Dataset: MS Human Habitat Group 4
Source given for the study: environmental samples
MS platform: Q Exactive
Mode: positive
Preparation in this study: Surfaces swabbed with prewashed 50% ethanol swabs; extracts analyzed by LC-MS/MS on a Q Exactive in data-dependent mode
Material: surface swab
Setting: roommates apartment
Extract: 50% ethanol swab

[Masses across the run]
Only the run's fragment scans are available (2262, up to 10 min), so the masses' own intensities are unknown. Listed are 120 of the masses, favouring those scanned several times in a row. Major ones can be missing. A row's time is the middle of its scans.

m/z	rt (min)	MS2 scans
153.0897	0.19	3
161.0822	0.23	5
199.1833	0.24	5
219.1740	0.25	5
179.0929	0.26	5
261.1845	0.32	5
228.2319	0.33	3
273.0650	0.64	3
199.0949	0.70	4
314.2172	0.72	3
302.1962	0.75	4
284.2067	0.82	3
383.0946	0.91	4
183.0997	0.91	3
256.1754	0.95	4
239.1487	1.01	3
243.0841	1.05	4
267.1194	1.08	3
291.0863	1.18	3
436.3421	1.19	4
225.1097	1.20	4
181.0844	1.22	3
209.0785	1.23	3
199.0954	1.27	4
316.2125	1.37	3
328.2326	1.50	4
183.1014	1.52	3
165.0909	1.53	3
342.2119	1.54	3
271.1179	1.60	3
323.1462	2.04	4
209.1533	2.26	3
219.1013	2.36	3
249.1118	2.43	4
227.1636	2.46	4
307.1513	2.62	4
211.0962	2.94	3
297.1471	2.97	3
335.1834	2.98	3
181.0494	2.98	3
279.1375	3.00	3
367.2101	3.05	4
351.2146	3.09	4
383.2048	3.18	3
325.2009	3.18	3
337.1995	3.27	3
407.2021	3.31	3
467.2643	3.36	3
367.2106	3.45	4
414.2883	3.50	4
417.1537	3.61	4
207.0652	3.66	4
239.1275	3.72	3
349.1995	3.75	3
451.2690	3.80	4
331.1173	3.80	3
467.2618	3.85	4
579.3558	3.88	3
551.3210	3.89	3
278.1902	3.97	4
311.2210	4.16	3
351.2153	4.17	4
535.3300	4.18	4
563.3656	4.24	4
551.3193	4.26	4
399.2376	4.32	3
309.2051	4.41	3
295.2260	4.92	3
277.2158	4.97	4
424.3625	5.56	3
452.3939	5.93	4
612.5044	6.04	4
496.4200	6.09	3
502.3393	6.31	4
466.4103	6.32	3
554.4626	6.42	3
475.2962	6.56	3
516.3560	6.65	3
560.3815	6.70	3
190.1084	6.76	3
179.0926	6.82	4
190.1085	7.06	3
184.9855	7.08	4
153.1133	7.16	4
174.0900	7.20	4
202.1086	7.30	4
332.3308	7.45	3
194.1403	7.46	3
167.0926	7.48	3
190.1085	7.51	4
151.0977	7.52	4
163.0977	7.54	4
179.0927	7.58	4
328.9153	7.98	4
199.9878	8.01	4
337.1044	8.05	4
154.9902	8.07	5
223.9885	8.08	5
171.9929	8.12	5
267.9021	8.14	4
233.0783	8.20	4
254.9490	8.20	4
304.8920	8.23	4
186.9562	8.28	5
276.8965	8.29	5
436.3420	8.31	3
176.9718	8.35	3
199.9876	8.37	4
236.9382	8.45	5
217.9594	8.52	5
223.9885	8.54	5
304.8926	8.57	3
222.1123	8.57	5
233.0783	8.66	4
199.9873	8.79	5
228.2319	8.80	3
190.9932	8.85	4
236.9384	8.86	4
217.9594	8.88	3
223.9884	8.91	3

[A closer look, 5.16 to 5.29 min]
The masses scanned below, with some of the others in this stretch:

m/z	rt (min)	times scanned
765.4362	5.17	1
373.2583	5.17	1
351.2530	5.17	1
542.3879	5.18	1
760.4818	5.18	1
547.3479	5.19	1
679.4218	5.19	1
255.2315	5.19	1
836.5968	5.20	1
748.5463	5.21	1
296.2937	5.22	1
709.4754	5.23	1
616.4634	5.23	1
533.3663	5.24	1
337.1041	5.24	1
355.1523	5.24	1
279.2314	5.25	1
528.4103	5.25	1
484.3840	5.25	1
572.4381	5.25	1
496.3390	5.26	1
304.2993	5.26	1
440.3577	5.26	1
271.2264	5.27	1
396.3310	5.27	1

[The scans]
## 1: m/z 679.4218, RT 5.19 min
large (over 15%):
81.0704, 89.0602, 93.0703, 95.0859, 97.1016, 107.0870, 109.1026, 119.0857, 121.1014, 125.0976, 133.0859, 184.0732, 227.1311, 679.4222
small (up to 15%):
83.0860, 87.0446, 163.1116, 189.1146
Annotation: Fragments with one fitting formula: 121.1014 C9H13+, 119.0857 C9H11+, 97.1016 C7H13+, 95.0859 C7H11+, 93.0703 C7H9+, 89.0602 C4H9O2+, 87.0446 C4H7O2+, 83.0860 C6H11+, 81.0704 C6H9+. No formula scored well. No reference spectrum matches.

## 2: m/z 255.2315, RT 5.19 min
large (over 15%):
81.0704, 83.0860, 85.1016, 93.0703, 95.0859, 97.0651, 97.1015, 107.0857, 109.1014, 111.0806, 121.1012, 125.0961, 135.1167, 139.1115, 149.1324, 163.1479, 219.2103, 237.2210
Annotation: The ion is C16H31O2+. Estimated probability 1.00.
Peaks: 81.0704: C6H9+ | 83.0860: C6H11+ | 85.1016: C6H13+ | 93.0703: C7H9+ | 95.0859: C7H11+ | 97.0651: C6H9O+ | 97.1015: C7H13+ | 107.0857: C8H11+ | 109.1014: C8H13+ | 111.0806: C7H11O+ | 121.1012: C9H13+ | 125.0961: C8H13O+ | 135.1167: C10H15+ | 139.1115: C9H15O+ | 219.2103: C16H27+ (loss of 2 H2O) | 237.2210: C16H29O+ (loss of H2O)

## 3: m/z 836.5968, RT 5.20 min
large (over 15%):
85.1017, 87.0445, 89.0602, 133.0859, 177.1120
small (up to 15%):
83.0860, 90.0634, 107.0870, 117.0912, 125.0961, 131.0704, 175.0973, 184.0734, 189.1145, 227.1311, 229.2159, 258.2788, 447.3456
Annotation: [M+NH4]+ of C40H82O16; a weak lead is CCCCCCCCCCOCCOCCOCCOCCOCCOCCOCCOCCOCCOCCOCCOCCOCCOCCOCCO or something close to it. Estimated probability 0.52. Class: Organooxygen compounds.
Ranked candidates for C40H82O16 [M+NH4]+: CCCCCCCCCCOCCOCCOCCOCCOCCOCCOCCOCCOCCOCCOCCOCCOCCOCCOCCO (0.43) | none of these (0.57)
Peaks: 85.1017: C6H13+ | 87.0445: C4H7O2+ | 89.0602: C4H9O2+ | 117.0912: C6H13O2+ | 125.0961: C8H13O+ | 131.0704: C6H11O3+ | 175.0973: C8H15O4+ | 177.1120: C8H17O4+ | 229.2159: C14H29O2+ | 258.2788: C16H36NO+

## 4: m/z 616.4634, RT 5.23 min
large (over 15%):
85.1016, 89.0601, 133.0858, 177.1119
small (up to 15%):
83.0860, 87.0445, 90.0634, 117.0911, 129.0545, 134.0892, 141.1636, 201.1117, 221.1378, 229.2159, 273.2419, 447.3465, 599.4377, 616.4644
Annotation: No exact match. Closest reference: Polidocanol, CCCCCCCCCCCCOCCOCCOCCOCCOCCOCCOCCOCCOCCO ([M+NH4]+ 600.4681), shifted by +15.9949 (+O). That gives C30H62O11 ([M+NH4]+). The formula is firmer than the structure.
Peaks: 83.0860: C6H11+ | 85.1016: C6H13+ | 87.0445: C4H7O2+ | 89.0601: C4H9O2+ | 117.0911: C6H13O2+ | 177.1119: C8H17O4+ | 221.1378: C10H21O5+ | 229.2159: C14H29O2+ | 273.2419: C16H33O3+ | 599.4377: C30H63O11+ (loss of NH3) | 616.4644: C30H66NO11+ precursor

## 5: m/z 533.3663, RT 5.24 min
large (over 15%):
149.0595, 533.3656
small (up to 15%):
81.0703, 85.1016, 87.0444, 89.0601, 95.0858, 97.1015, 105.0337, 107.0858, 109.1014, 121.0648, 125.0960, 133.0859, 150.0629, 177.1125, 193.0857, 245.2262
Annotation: C26H54NaO9+; most likely C26H54O9 as [M+Na]+. No structure assigned. Estimated probability 0.91. Class: Organooxygen compounds. This ion alone may not settle the call.
Peaks: 81.0703: C6H9+ | 85.1016: C6H13+ | 87.0444: C4H7O2+ | 89.0601: C4H9O2+ | 95.0858: C7H11+ | 97.1015: C7H13+ | 105.0337: C7H5O+ | 107.0858: C8H11+ | 109.1014: C8H13+ | 121.0648: C8H9O+ | 125.0960: C8H13O+ | 149.0595: C9H9O2+ | 177.1125: C8H17O4+ | 193.0857: C11H13O3+ | 245.2262: C18H29+ | 533.3656: C26H54NaO9+ precursor

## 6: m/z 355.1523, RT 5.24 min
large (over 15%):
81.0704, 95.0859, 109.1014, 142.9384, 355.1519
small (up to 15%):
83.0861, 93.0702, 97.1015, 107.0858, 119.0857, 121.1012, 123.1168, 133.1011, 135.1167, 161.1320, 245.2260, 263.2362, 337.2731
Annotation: Fragments with one fitting formula: 135.1167 C10H15+, 123.1168 C9H15+, 121.1012 C9H13+, 119.0857 C9H11+, 109.1014 C8H13+, 107.0858 C8H11+, 97.1015 C7H13+, 95.0859 C7H11+, 93.0702 C7H9+, 83.0861 C6H11+, 81.0704 C6H9+. No formula scored well. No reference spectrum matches.

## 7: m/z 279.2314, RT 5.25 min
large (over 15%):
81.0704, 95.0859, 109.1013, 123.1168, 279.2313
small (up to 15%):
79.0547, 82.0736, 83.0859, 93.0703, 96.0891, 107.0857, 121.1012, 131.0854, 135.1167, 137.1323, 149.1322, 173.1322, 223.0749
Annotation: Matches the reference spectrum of FA 18:3: C18H30O2, ion [M+H]+.
Peaks: 79.0547: C6H7+ | 81.0704: C6H9+ | 83.0859: C6H11+ | 93.0703: C7H9+ | 95.0859: C7H11+ | 107.0857: C8H11+ | 109.1013: C8H13+ | 121.1012: C9H13+ | 123.1168: C9H15+ | 131.0854: C10H11+ | 135.1167: C10H15+ | 137.1323: C10H17+ | 149.1322: C11H17+ | 279.2313: C18H31O2+ precursor

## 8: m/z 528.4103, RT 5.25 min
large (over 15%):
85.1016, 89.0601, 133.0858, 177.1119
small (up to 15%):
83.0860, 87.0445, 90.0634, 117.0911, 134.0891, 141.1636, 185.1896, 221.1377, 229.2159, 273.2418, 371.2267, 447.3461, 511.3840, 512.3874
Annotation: Appears at about the same time as scan 5, and together they fit one molecule, C26H54O9, as [M+Na]+ there and [M+NH4]+ here. The ion is then C26H58NO9+.
Ranked candidates for C26H54O9 [M+NH4]+: CCCCCCCCCCOCCOCCOCCOCCOCCOCCOCCOCCO (0.46) | CC(C)CCCCCCCOCCOCCOCCOCCOCCOCCOCCOCCO (0.05) | none of these (0.49)
Peaks: 85.1016: C6H13+ | 87.0445: C4H7O2+ | 89.0601: C4H9O2+ | 117.0911: C6H13O2+ | 177.1119: C8H17O4+ | 229.2159: C14H29O2+ | 273.2418: C16H33O3+ | 371.2267: C16H35O9+ | 511.3840: C26H55O9+ (loss of NH3)

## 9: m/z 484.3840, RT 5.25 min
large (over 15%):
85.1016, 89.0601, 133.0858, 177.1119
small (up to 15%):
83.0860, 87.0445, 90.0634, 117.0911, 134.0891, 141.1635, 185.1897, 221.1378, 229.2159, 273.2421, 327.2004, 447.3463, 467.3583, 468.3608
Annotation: [M+NH4]+ of C24H50O8; a weak lead is CCCCCCCCCCOCCOCCOCCOCCOCCOCCOCCO or something close to it. Estimated probability 0.65.
Peaks: 83.0860: C6H11+ | 85.1016: C6H13+ | 87.0445: C4H7O2+ | 89.0601: C4H9O2+ | 117.0911: C6H13O2+ | 177.1119: C8H17O4+ | 229.2159: C14H29O2+ | 467.3583: C24H51O8+ (loss of NH3)

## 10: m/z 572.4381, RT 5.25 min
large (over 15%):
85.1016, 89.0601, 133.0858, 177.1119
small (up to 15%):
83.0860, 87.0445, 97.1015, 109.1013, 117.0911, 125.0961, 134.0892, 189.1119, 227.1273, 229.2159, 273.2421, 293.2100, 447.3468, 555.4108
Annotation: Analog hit: Polidocanol | CCCCCCCCCCCCOCCOCCOCCOCCOCCOCCOCCOCCOCCO | [M+NH4]+ | delta -28.0313 | -C2H4. That gives C28H58O10 ([M+NH4]+). The link is tentative.
Peaks: 83.0860: C6H11+ | 85.1016: C6H13+ | 87.0445: C4H7O2+ | 89.0601: C4H9O2+ | 97.1015: C7H13+ | 117.0911: C6H13O2+ | 177.1119: C8H17O4+ | 229.2159: C14H29O2+ | 273.2421: C16H33O3+ | 555.4108: C28H59O10+ (loss of NH3)

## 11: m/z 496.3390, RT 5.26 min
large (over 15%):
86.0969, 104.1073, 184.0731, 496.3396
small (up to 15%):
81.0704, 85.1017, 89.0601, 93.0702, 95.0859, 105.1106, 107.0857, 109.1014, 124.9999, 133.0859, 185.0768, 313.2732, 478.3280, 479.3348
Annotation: Level 3: LPC 16:0 | C24H50NO7P | [M+H]+.
Peaks: 86.0969: C5H12N+ | 104.1073: C5H14NO+ | 124.9999: C2H6O4P+ | 184.0731: C5H15NO4P+ | 478.3280: C24H49NO6P+ (loss of H2O) | 496.3396: C24H51NO7P+ precursor

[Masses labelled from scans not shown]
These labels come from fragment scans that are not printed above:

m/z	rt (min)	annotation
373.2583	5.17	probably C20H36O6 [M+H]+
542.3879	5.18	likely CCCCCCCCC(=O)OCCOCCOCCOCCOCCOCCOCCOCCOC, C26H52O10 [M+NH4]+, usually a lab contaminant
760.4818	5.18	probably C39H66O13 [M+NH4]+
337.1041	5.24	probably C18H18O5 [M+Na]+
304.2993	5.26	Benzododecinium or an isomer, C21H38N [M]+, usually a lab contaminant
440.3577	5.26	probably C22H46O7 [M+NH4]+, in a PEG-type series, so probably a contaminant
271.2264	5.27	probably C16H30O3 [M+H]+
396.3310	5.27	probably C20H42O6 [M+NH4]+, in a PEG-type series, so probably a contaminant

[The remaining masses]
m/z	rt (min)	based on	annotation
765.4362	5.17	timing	probably [M+Na]+ of the molecule that gives 760.4818 (C39H66O13)
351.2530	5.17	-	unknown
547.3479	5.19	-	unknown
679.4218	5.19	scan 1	unknown
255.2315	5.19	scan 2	C16H31O2+
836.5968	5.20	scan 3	tentatively CCCCCCCCCCOCCOCCOCCOCCOCCOCCOCCOCCOCCOCCOCCOCCOCCOCCOCCO or an isomer, C40H82O16 [M+NH4]+, usually a lab contaminant
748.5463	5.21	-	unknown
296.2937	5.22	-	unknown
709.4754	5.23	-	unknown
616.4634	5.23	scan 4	probably C30H62O11 [M+NH4]+, in a PEG-type series, so probably a contaminant
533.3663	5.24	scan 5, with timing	probably [M+Na]+ of the molecule that gives 528.4103 (C26H54O9), in a PEG-type series, so probably a contaminant
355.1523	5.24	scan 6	unknown
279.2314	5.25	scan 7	putatively FA 18:3, C18H30O2 [M+H]+
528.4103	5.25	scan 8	probably C26H54O9 [M+NH4]+, in a PEG-type series, so probably a contaminant
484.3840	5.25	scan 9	tentatively CCCCCCCCCCOCCOCCOCCOCCOCCOCCOCCO or an isomer, C24H50O8 [M+NH4]+, usually a lab contaminant
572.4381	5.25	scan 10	probably C28H58O10 [M+NH4]+, in a PEG-type series, so probably a contaminant
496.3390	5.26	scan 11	LPC 16:0, C24H50NO7P [M+H]+

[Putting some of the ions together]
- At 5.18 min, 2 masses probably come from one molecule, C39H66O13: 760.4818 [M+NH4]+ and 765.4362 [M+Na]+.
- At 5.25 min, 2 masses probably come from one molecule, C26H54O9, in a PEG-type series, so probably a contaminant: 528.4103 [M+NH4]+ and 533.3663 [M+Na]+.